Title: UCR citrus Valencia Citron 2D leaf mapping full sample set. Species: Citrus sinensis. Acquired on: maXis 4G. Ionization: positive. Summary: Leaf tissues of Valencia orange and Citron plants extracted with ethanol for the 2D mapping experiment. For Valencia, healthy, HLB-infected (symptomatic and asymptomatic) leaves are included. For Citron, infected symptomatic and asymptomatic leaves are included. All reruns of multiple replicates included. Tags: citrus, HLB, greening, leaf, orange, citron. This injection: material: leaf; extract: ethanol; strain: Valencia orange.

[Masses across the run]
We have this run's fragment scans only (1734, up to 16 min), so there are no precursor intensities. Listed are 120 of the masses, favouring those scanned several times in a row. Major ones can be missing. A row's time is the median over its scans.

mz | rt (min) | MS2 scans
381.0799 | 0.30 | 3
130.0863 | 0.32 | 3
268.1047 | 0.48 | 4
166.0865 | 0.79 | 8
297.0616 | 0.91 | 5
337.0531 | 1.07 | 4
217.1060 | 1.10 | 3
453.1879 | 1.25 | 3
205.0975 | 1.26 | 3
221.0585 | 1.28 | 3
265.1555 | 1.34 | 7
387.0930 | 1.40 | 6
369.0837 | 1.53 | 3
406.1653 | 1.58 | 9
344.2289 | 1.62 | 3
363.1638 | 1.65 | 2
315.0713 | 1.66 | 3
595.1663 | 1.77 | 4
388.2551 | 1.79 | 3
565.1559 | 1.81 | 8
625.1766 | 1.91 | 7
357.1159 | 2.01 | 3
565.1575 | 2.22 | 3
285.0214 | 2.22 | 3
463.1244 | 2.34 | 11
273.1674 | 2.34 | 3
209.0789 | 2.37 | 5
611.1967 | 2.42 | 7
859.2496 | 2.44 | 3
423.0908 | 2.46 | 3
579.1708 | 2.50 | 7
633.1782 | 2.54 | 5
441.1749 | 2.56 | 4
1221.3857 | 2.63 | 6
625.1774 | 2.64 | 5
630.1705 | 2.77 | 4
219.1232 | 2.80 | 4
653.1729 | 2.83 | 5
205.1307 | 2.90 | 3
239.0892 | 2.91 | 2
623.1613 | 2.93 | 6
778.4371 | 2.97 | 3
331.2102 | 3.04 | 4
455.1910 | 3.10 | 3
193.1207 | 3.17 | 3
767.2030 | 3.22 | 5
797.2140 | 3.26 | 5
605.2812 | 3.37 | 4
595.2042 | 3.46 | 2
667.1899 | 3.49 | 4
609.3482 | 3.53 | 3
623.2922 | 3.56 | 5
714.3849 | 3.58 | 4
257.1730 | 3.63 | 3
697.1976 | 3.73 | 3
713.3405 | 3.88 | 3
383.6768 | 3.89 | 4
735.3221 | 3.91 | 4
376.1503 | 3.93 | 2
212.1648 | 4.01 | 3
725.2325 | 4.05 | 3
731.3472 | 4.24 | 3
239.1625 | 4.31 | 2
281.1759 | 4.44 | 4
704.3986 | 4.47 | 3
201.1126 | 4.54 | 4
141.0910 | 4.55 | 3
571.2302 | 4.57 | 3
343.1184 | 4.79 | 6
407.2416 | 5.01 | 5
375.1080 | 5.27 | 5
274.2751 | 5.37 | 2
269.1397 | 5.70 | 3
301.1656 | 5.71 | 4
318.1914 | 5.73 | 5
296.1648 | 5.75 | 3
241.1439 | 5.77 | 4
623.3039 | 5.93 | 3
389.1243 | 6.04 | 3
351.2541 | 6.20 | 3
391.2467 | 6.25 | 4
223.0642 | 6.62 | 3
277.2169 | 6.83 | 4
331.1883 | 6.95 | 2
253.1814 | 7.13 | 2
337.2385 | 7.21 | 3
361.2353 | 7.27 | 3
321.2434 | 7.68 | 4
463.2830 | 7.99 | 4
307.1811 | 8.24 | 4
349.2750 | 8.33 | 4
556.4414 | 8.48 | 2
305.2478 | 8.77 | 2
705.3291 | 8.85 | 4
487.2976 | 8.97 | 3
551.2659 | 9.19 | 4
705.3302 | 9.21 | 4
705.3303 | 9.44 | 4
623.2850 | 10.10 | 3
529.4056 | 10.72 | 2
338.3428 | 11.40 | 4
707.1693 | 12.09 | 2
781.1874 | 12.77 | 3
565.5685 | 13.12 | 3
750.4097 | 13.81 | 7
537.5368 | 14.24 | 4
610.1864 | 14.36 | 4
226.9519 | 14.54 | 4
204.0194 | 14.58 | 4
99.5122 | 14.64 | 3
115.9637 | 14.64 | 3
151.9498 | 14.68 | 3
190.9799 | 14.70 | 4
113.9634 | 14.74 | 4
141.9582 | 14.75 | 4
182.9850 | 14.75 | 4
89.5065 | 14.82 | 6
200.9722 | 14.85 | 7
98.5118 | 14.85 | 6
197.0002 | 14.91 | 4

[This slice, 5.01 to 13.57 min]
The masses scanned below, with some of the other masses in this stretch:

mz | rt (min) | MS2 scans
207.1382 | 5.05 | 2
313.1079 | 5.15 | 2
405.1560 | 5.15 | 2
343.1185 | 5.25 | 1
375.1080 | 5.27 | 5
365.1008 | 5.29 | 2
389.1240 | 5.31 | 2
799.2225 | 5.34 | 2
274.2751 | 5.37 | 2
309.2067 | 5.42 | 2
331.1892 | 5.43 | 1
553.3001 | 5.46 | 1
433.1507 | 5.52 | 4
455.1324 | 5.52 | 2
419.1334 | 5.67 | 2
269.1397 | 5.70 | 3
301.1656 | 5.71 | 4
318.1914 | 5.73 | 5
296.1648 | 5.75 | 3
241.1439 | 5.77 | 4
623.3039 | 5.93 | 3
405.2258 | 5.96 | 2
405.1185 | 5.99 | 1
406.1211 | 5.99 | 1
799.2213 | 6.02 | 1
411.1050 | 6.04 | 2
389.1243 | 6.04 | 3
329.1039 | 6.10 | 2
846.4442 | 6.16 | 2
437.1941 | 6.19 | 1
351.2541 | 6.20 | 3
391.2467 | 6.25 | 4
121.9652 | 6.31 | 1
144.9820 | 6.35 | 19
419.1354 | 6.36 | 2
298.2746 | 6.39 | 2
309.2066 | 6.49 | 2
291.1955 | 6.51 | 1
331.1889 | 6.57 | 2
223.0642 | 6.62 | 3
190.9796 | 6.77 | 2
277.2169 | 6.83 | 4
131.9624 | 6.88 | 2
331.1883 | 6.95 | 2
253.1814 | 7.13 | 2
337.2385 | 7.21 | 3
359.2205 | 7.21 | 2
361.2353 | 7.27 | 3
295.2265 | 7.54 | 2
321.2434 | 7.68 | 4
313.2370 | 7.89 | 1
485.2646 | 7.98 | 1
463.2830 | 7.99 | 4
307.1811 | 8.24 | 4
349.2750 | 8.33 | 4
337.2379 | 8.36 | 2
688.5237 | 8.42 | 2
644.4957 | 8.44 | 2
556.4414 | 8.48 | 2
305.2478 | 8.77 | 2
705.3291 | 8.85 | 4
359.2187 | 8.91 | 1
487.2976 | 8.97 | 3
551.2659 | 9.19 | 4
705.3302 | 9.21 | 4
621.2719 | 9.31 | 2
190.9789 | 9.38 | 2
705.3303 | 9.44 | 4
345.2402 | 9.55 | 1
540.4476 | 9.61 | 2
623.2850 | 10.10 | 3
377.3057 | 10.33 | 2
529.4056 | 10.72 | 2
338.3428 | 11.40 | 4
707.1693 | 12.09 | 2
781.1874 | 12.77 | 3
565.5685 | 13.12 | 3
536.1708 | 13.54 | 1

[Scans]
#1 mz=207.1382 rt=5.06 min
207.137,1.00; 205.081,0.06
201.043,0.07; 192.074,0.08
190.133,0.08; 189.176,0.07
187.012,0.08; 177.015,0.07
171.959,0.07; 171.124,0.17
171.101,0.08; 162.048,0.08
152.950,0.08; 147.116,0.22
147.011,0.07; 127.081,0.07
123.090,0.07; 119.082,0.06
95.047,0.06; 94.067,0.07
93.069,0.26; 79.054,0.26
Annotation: Neutral losses: C2H4O2 to 147.116. Assigned product ions: 147.116 C11H15+, 93.069 C7H9+, 79.054 C6H7+. Composition C13H19O2+; not identified further.

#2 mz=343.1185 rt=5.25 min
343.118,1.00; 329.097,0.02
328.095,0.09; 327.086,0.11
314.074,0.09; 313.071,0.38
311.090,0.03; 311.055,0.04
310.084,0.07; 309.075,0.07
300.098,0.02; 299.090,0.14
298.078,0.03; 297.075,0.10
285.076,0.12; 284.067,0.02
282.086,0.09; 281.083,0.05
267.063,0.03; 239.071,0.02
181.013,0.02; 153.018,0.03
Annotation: Assigned product ions: 327.086 C18H15O6+, 313.071 C17H13O6+, 299.090 C17H15O5+, 285.076 C16H13O5+. [M+H]+ of Scutellarein tetramethyl ether (C19H18O6); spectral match. COc1ccc(-c2cc(=O)c3c(OC)c(OC)c(OC)cc3o2)cc1

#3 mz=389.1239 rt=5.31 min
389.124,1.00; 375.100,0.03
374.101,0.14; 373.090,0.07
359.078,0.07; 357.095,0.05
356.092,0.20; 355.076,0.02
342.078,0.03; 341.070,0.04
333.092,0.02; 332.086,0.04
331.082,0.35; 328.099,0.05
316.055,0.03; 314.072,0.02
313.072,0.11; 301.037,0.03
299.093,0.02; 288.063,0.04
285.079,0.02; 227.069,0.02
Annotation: Artemetin, COc1ccc(-c2oc3cc(OC)c(OC)c(O)c3c(=O)c2OC)cc1OC or a close isomer (C20H20O8, [M+H]+). Estimated probability 0.97.
Candidates for C20H20O8 [M+H]+, with the chance of each: Artemetin, COc1ccc(-c2oc3cc(OC)c(OC)c(O)c3c(=O)c2OC)cc1OC (0.21); not listed (0.79)

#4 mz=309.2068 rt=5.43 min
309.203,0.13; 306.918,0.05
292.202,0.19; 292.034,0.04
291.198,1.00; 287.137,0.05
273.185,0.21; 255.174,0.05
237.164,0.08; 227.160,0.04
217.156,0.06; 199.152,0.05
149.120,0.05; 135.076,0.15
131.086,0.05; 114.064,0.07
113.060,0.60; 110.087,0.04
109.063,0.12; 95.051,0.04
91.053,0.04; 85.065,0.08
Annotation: Neutral losses: 2 H2O to 273.185. Assigned ions: 273.185 C18H25O2+, 237.164 C18H21+, 113.060 C6H9O2+, 85.065 C5H9O+. Tentative composition C18H29O4+.

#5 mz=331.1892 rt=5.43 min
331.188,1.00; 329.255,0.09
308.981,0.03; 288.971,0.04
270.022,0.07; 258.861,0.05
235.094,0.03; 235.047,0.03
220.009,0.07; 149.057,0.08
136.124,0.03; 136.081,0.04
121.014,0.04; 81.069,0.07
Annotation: Composition C18H28NaO4+; not identified further. Another ion of the same compound would help confirm this.

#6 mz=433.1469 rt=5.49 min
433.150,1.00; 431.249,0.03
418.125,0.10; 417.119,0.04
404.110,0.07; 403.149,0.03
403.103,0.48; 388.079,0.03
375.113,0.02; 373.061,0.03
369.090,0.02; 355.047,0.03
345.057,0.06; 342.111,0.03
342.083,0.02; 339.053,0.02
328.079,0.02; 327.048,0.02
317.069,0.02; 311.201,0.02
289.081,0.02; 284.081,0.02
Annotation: Peaks explained: 417.119 C21H21O9+, 403.103 C20H19O9+, 345.057 C17H13O8+. Ion C22H25O9+, likely [M+H]+ of C22H24O9; structure open. Estimated probability 0.90.

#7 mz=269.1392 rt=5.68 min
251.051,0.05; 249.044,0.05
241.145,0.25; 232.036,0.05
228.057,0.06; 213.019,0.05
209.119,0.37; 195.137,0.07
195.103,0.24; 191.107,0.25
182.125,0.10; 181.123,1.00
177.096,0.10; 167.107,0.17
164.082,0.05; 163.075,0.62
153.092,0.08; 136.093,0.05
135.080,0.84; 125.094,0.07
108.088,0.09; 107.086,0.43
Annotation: Fragments: 181.123 C11H17O2+, 163.075 C10H11O2+, 135.080 C9H11O+, 107.086 C8H11+. Composition C14H21O5+; not identified further. Estimated probability 1.00.

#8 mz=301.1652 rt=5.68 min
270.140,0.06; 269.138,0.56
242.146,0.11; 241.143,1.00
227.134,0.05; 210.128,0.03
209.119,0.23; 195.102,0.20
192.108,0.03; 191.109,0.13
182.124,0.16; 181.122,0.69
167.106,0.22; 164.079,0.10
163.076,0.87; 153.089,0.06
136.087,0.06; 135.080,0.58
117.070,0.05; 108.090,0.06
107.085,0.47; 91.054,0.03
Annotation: Fragment formulas: 241.143 C13H21O4+, 163.076 C10H11O2+. Ion C15H25O6+, likely [M+H]+ of C15H24O6; structure open. Estimated probability 0.97.

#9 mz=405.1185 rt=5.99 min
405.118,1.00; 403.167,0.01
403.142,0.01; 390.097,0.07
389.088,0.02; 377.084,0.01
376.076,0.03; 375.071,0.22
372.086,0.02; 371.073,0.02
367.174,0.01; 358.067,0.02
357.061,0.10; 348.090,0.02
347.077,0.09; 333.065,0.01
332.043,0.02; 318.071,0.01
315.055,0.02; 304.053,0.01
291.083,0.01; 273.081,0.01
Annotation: Assigned product ions: 389.088 C19H17O9+, 377.084 C18H17O9+, 375.071 C18H15O9+, 371.073 C19H15O8+, 357.061 C18H13O8+, 347.077 C17H15O8+. Ion C20H21O9+, likely [M+H]+ of C20H20O9; structure open. Estimated probability 0.92.

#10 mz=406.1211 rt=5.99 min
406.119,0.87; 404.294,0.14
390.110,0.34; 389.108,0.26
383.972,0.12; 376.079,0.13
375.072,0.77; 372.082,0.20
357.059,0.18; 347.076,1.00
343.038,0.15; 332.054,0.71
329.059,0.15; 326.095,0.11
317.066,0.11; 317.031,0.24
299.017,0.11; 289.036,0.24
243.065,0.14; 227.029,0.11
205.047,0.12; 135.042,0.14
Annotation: Tentative composition C20H21O9+. The selected precursor is its M+1 isotope peak. Estimated probability 0.79.

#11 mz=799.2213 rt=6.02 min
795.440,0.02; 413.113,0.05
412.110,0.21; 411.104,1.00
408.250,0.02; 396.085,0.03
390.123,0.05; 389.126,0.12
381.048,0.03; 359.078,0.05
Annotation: Composition C40H40NaO16+; not identified further. Estimated probability 0.98. Class: Flavonoids.

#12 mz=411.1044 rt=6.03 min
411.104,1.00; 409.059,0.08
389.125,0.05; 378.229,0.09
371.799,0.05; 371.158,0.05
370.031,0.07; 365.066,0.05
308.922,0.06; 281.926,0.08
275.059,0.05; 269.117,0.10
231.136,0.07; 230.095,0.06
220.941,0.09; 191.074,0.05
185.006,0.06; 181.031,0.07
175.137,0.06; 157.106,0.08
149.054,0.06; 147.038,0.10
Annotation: Tentative composition C20H20NaO8+. A better scan would help confirm this.

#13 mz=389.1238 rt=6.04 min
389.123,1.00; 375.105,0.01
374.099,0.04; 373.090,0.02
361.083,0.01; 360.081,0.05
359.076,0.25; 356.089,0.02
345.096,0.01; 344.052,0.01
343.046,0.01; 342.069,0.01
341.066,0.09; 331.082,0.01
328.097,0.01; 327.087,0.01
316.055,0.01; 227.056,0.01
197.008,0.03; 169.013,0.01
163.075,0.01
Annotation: Peaks explained: 373.090 C19H17O8+, 359.076 C18H15O8+, 341.066 C18H13O7+, 197.008 C8H5O6+. C20H20O8, seen as [M+H]+. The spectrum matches 5-Demethylnobiletin, COc1ccc(-c2cc(=O)c3c(O)c(OC)c(OC)c(OC)c3o2)cc1OC (MSI level 2).

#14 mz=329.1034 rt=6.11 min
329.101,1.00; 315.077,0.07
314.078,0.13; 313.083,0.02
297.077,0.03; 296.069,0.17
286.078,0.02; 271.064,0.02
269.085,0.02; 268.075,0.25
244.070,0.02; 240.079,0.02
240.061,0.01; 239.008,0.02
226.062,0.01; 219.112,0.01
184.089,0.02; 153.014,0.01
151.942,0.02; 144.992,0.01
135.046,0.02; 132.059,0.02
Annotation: Neutral losses: CH4O to 297.077. Ion C18H17O6+, likely [M+H]+ of C18H16O6; structure open. Estimated probability 0.83.
Candidates for C18H16O6 [M+H]+, with the chance of each: 3'-Hydroxy-5,7,4'-trimethoxy-4-phenylcoumarin, COc1cc(OC)c2c(-c3ccc(OC)c(O)c3)cc(=O)oc2c1 (0.05); 2-(4-hydroxyphenyl)-3,5,6-trimethoxychromen-4-one, COc1ccc2oc(-c3ccc(O)cc3)c(OC)c(=O)c2c1OC (0.05); COc1cc(-c2cc(=O)oc3cc(O)ccc23)cc(OC)c1OC (0.04); 5-Hydroxy-6,7,4'-trimethoxyisoflavone, COc1ccc(-c2coc3cc(OC)c(OC)c(O)c3c2=O)cc1 (0.04); COc1cc2c(c(O)c1C)C(=O)c1c(cc(OC)c(C)c1O)C2=O (0.03); not listed (0.79)

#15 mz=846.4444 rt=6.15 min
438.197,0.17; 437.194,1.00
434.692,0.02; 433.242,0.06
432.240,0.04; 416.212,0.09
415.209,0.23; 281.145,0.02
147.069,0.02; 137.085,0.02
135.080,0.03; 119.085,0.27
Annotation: Likely Dimethyldibenzylidene sorbitol, Cc1ccc(C2OC3COC(c4ccc(C)c(C)c4)OC3C(C(O)CO)O2)cc1C or a close isomer (C24H30O6, [2M+NH4]+). Another ion of the same compound would help confirm this. Estimated probability 0.72.

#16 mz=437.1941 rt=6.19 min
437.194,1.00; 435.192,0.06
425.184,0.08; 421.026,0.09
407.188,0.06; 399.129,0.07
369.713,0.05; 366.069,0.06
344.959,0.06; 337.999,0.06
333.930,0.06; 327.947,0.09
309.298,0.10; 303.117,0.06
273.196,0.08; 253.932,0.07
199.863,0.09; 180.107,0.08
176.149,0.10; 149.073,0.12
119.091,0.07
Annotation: Elutes with scan 15, and together they fit one molecule, C24H30O6, as [2M+NH4]+ there and [M+Na]+ here. That would make the ion C24H30NaO6+.

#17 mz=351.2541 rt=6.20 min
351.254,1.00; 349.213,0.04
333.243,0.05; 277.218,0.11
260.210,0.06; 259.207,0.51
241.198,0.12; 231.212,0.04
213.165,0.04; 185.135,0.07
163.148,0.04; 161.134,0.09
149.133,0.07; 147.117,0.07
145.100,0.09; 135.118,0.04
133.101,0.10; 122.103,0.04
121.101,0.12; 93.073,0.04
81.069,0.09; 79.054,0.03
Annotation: Fragment formulas: 277.218 C18H29O2+, 133.101 C10H13+, 121.101 C9H13+. Ion C21H35O4+, likely [M+H]+ of C21H34O4; structure open.

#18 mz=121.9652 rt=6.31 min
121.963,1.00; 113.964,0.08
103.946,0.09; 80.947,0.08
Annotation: Reads as inorganic or metal-containing ion. A better scan would help confirm this. Estimated probability 0.75.

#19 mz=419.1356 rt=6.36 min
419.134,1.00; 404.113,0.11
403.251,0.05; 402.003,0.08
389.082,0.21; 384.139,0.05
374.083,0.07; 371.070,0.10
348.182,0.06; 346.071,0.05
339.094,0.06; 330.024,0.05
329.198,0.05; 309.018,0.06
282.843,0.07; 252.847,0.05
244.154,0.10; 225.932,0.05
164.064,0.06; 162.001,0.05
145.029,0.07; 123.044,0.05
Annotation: Composition C21H23O9+; not identified further. A better scan would help confirm this.

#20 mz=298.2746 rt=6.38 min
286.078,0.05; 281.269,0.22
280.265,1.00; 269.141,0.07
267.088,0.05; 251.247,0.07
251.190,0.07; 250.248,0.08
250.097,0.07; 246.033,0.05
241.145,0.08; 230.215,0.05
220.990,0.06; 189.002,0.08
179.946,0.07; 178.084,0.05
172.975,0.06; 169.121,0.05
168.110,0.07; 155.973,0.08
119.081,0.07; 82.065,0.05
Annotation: Neutral losses: H2O to 280.265. Assigned ions: 280.265 C18H34NO+, 169.121 C10H17O2+, 82.065 C5H8N+. Ion C18H36NO2+, likely [M+H]+ of C18H35NO2; structure open. Estimated probability 0.75.

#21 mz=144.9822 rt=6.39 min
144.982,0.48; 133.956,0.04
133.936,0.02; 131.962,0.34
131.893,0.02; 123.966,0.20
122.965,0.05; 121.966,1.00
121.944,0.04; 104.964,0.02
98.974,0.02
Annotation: Reads as inorganic or metal-containing ion. Estimated probability 0.80.

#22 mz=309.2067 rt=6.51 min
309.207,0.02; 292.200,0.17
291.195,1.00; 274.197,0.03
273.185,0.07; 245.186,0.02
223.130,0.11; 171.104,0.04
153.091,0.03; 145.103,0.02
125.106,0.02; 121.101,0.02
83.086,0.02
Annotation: Neutral losses: H2O to 291.195. Fragments: 291.195 C18H27O3+, 273.185 C18H25O2+, 223.130 C13H19O3+. Ion C18H29O4+, likely [M+H]+ of C18H28O4; structure open. Estimated probability 0.82.

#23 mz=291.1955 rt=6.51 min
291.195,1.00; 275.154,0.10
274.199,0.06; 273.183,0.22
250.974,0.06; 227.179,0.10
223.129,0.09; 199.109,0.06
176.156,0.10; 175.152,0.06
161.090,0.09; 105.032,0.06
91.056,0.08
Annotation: Appears at about the same time as scan 22, and together they fit one molecule, C18H28O4, as [M+H]+ there and [M+H-H2O]+ here. That would make the ion C18H27O3+.

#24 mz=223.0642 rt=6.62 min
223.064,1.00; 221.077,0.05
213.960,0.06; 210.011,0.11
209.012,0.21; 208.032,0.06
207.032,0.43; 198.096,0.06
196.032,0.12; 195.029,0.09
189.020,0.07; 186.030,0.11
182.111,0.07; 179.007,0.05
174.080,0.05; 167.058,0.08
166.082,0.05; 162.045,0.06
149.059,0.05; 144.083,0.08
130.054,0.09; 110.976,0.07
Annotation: Reads as siloxane background ion. A better scan would help confirm this. Estimated probability 0.93.

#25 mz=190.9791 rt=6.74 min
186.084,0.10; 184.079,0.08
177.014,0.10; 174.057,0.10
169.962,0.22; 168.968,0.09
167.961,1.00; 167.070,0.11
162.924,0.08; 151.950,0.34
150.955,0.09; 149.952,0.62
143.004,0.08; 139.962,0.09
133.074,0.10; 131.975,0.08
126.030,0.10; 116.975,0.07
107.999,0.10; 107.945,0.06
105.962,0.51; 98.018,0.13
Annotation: Reads as inorganic or metal-containing ion. Estimated probability 0.80.

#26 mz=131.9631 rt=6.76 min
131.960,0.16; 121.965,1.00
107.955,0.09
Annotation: Reads as inorganic or metal-containing ion. A better scan would help confirm this. Estimated probability 0.73.

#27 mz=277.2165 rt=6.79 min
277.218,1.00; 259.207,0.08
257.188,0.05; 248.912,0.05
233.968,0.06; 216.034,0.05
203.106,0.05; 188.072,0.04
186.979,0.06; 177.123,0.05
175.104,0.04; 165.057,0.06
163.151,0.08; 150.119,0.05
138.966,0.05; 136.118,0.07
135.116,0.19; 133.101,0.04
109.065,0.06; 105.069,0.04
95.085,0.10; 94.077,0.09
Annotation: Peaks explained: 259.207 C18H27O+, 135.116 C10H15+, 133.101 C10H13+, 109.065 C7H9O+, 105.069 C8H9+, 95.085 C7H11+. Composition C18H29O2+; not identified further.

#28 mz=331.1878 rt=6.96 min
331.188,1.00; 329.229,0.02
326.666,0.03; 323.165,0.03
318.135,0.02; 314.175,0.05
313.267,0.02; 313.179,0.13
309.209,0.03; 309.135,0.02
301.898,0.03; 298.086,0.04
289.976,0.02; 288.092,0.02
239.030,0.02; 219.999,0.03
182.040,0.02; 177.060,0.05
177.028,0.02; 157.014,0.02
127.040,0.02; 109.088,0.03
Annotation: Tentative composition C18H28NaO4+. Another ion of the same compound would help confirm this.

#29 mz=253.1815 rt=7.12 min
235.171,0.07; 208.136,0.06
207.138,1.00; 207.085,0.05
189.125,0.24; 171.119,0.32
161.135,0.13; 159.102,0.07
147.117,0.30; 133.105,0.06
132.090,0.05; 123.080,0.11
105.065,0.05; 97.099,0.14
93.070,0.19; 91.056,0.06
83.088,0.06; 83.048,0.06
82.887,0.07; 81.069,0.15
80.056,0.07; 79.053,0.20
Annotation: Peaks explained: 207.138 C13H19O2+, 189.125 C13H17O+, 147.117 C11H15+. Composition C15H25O3+; not identified further. Estimated probability 1.00.

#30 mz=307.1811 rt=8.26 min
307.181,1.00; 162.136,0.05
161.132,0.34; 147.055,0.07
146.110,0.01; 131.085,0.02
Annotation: Assigned ions: 161.132 C12H17+, 147.055 C8H7N2O+. Composition C20H23N2O+; not identified further. Estimated probability 1.00.

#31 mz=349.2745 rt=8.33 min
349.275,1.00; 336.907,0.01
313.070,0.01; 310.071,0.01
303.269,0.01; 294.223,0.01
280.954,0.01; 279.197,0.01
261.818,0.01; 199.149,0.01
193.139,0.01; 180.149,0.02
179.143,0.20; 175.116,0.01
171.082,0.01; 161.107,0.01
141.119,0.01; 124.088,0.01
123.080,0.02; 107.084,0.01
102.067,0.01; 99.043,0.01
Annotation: Fragments: 303.269 C21H35O+, 179.143 C12H19O+, 123.080 C8H11O+, 99.043 C5H7O2+. Composition C22H37O3+; not identified further. Estimated probability 0.91.
Candidates for C22H36O3 [M+H]+, with the chance of each: CCCC=Cc1oc(CCCCCCCCCCC(=O)O)c(C)c1C (0.14); C=CC(=O)CCC1(C)C(C)CCC(C)(C)C1(C)CCOC(=O)C(=C)C (0.12); 12,15-Epoxy-13,14-dimethyleicosa-10,12,14-trienoic acid, CCCCCc1oc(C=CCCCCCCCCC(=O)O)c(C)c1C (0.10); not listed (0.64)

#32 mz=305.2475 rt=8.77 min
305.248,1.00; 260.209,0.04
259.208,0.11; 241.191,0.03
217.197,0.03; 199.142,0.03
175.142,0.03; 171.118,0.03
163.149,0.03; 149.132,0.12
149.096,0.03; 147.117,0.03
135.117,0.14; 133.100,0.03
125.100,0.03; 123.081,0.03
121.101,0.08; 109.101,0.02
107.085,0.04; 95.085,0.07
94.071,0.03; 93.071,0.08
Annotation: Fragment formulas: 149.132 C11H17+, 135.117 C10H15+, 121.101 C9H13+, 93.071 C7H9+. Composition C20H33O2+; not identified further. Estimated probability 1.00.

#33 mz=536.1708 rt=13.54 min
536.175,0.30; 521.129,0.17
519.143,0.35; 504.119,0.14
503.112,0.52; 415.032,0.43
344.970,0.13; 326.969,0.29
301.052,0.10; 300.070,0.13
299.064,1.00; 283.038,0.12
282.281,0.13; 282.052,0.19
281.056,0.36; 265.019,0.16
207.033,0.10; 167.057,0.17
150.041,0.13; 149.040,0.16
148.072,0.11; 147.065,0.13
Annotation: Neutral losses: NH3 to 519.143.

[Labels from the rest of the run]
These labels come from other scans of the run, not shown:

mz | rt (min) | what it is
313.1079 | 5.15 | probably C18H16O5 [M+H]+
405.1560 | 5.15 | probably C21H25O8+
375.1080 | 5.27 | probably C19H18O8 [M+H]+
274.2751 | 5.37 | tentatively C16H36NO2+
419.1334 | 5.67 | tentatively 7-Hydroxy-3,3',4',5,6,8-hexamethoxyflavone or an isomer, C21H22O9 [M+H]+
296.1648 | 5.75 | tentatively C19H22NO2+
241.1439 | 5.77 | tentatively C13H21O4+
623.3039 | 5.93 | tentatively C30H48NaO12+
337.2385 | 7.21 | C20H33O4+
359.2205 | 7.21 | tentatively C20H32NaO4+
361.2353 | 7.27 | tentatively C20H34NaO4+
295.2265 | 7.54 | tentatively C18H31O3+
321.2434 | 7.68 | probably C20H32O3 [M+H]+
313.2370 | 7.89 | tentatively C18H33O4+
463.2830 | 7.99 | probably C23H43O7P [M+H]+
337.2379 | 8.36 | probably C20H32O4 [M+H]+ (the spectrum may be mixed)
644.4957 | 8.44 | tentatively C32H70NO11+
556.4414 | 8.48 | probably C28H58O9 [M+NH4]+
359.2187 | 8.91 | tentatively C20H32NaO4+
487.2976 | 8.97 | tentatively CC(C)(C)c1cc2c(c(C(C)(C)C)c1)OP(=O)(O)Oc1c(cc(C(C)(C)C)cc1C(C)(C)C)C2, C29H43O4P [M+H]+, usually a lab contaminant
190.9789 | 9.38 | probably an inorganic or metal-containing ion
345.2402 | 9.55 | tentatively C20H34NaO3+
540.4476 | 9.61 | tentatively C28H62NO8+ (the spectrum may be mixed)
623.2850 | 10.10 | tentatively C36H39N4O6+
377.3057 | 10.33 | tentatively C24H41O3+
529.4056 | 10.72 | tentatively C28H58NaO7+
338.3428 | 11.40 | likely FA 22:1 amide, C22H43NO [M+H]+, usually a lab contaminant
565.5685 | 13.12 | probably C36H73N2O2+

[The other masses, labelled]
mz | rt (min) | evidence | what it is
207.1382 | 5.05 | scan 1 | probably C13H19O2+
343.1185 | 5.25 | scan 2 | putatively Scutellarein tetramethyl ether, C19H18O6 [M+H]+
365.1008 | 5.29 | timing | probably [M+Na]+ of the molecule that gives 343.1185 (putatively Scutellarein tetramethyl ether)
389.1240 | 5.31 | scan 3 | Artemetin or an isomer, C20H20O8 [M+H]+
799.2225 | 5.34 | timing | probably [2M+Na]+ of the molecule that gives 389.1240 (Artemetin or an isomer)
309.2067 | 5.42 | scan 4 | tentatively C18H29O4+
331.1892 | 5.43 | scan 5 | probably C18H28NaO4+
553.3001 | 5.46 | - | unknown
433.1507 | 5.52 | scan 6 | probably C22H24O9 [M+H]+
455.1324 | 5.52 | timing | probably [M+Na]+ of the molecule that gives 433.1507 (C22H24O9)
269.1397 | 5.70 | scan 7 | C14H21O5+
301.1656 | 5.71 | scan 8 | probably C15H24O6 [M+H]+
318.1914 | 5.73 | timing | probably [M+NH4]+ of the molecule that gives 301.1656 (C15H24O6)
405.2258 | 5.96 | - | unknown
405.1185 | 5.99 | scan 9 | probably C20H20O9 [M+H]+
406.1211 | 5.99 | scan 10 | perhaps an isotope peak of C20H21O9+
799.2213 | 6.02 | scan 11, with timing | probably [2M+Na]+ of the molecule that gives 389.1243 (putatively 5-Demethylnobiletin)
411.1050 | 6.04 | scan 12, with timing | probably [M+Na]+ of the molecule that gives 389.1243 (putatively 5-Demethylnobiletin)
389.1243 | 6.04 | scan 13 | putatively 5-Demethylnobiletin, C20H20O8 [M+H]+
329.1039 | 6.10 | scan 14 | probably C18H16O6 [M+H]+
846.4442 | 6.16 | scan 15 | likely Dimethyldibenzylidene sorbitol or an isomer, C24H30O6 [2M+NH4]+
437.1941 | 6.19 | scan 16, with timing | probably [M+Na]+ of the molecule that gives 846.4442 (likely Dimethyldibenzylidene sorbitol or an isomer)
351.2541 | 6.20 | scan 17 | probably C21H34O4 [M+H]+
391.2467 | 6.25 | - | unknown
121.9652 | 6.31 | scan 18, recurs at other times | probably an inorganic or metal-containing ion (perhaps background, or a peak's tail)
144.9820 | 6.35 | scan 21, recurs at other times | probably an inorganic or metal-containing ion (perhaps background, or a peak's tail)
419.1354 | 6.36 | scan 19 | probably C21H23O9+
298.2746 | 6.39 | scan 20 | probably C18H35NO2 [M+H]+
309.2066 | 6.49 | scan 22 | probably C18H28O4 [M+H]+
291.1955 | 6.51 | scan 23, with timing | probably [M+H-H2O]+ of the molecule that gives 309.2066 (C18H28O4)
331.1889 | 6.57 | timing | probably [M+Na]+ of the molecule that gives 309.2066 (C18H28O4)
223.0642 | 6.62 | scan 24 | probably a siloxane background ion
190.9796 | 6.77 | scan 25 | probably an inorganic or metal-containing ion
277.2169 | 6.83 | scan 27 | probably C18H29O2+
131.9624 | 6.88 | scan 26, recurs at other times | probably an inorganic or metal-containing ion (perhaps background, or a peak's tail)
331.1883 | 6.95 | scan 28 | tentatively C18H28NaO4+
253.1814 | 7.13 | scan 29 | C15H25O3+
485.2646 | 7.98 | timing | probably [M+Na]+ of the molecule that gives 463.2830 (C23H43O7P)
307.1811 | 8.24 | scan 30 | C20H23N2O+
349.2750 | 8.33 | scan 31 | C22H37O3+
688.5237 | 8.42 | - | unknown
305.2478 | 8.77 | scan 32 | C20H33O2+
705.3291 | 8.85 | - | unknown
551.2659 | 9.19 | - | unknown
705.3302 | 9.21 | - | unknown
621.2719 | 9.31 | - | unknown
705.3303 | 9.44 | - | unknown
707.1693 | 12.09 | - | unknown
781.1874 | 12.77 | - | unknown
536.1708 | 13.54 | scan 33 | unknown

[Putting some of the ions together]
- At 5.25 min, 2 masses probably come from one molecule, putatively Scutellarein tetramethyl ether (C19H18O6): 343.1185 [M+H]+ and 365.1008 [M+Na]+.
- At 5.31 min, 2 masses probably come from one molecule, Artemetin or an isomer (C20H20O8): 389.1240 [M+H]+ and 799.2225 [2M+Na]+.
- At 5.52 min, 2 masses probably come from one molecule, C22H24O9: 433.1507 [M+H]+ and 455.1324 [M+Na]+.
- At 5.71 min, 2 masses probably come from one molecule, C15H24O6: 301.1656 [M+H]+ and 318.1914 [M+NH4]+.
- At 6.04 min, 3 masses probably come from one molecule, putatively 5-Demethylnobiletin (C20H20O8): 389.1243 [M+H]+, 411.1050 [M+Na]+ and 799.2213 [2M+Na]+.
- At 6.16 min, 2 masses probably come from one molecule, likely Dimethyldibenzylidene sorbitol or an isomer (C24H30O6): 846.4442 [2M+NH4]+ and 437.1941 [M+Na]+.
- At 6.49 min, 3 masses probably come from one molecule, C18H28O4: 309.2066 [M+H]+, 331.1889 [M+Na]+ and 291.1955 [M+H-H2O]+.
- At 7.99 min, 2 masses probably come from one molecule, C23H43O7P: 463.2830 [M+H]+ and 485.2646 [M+Na]+.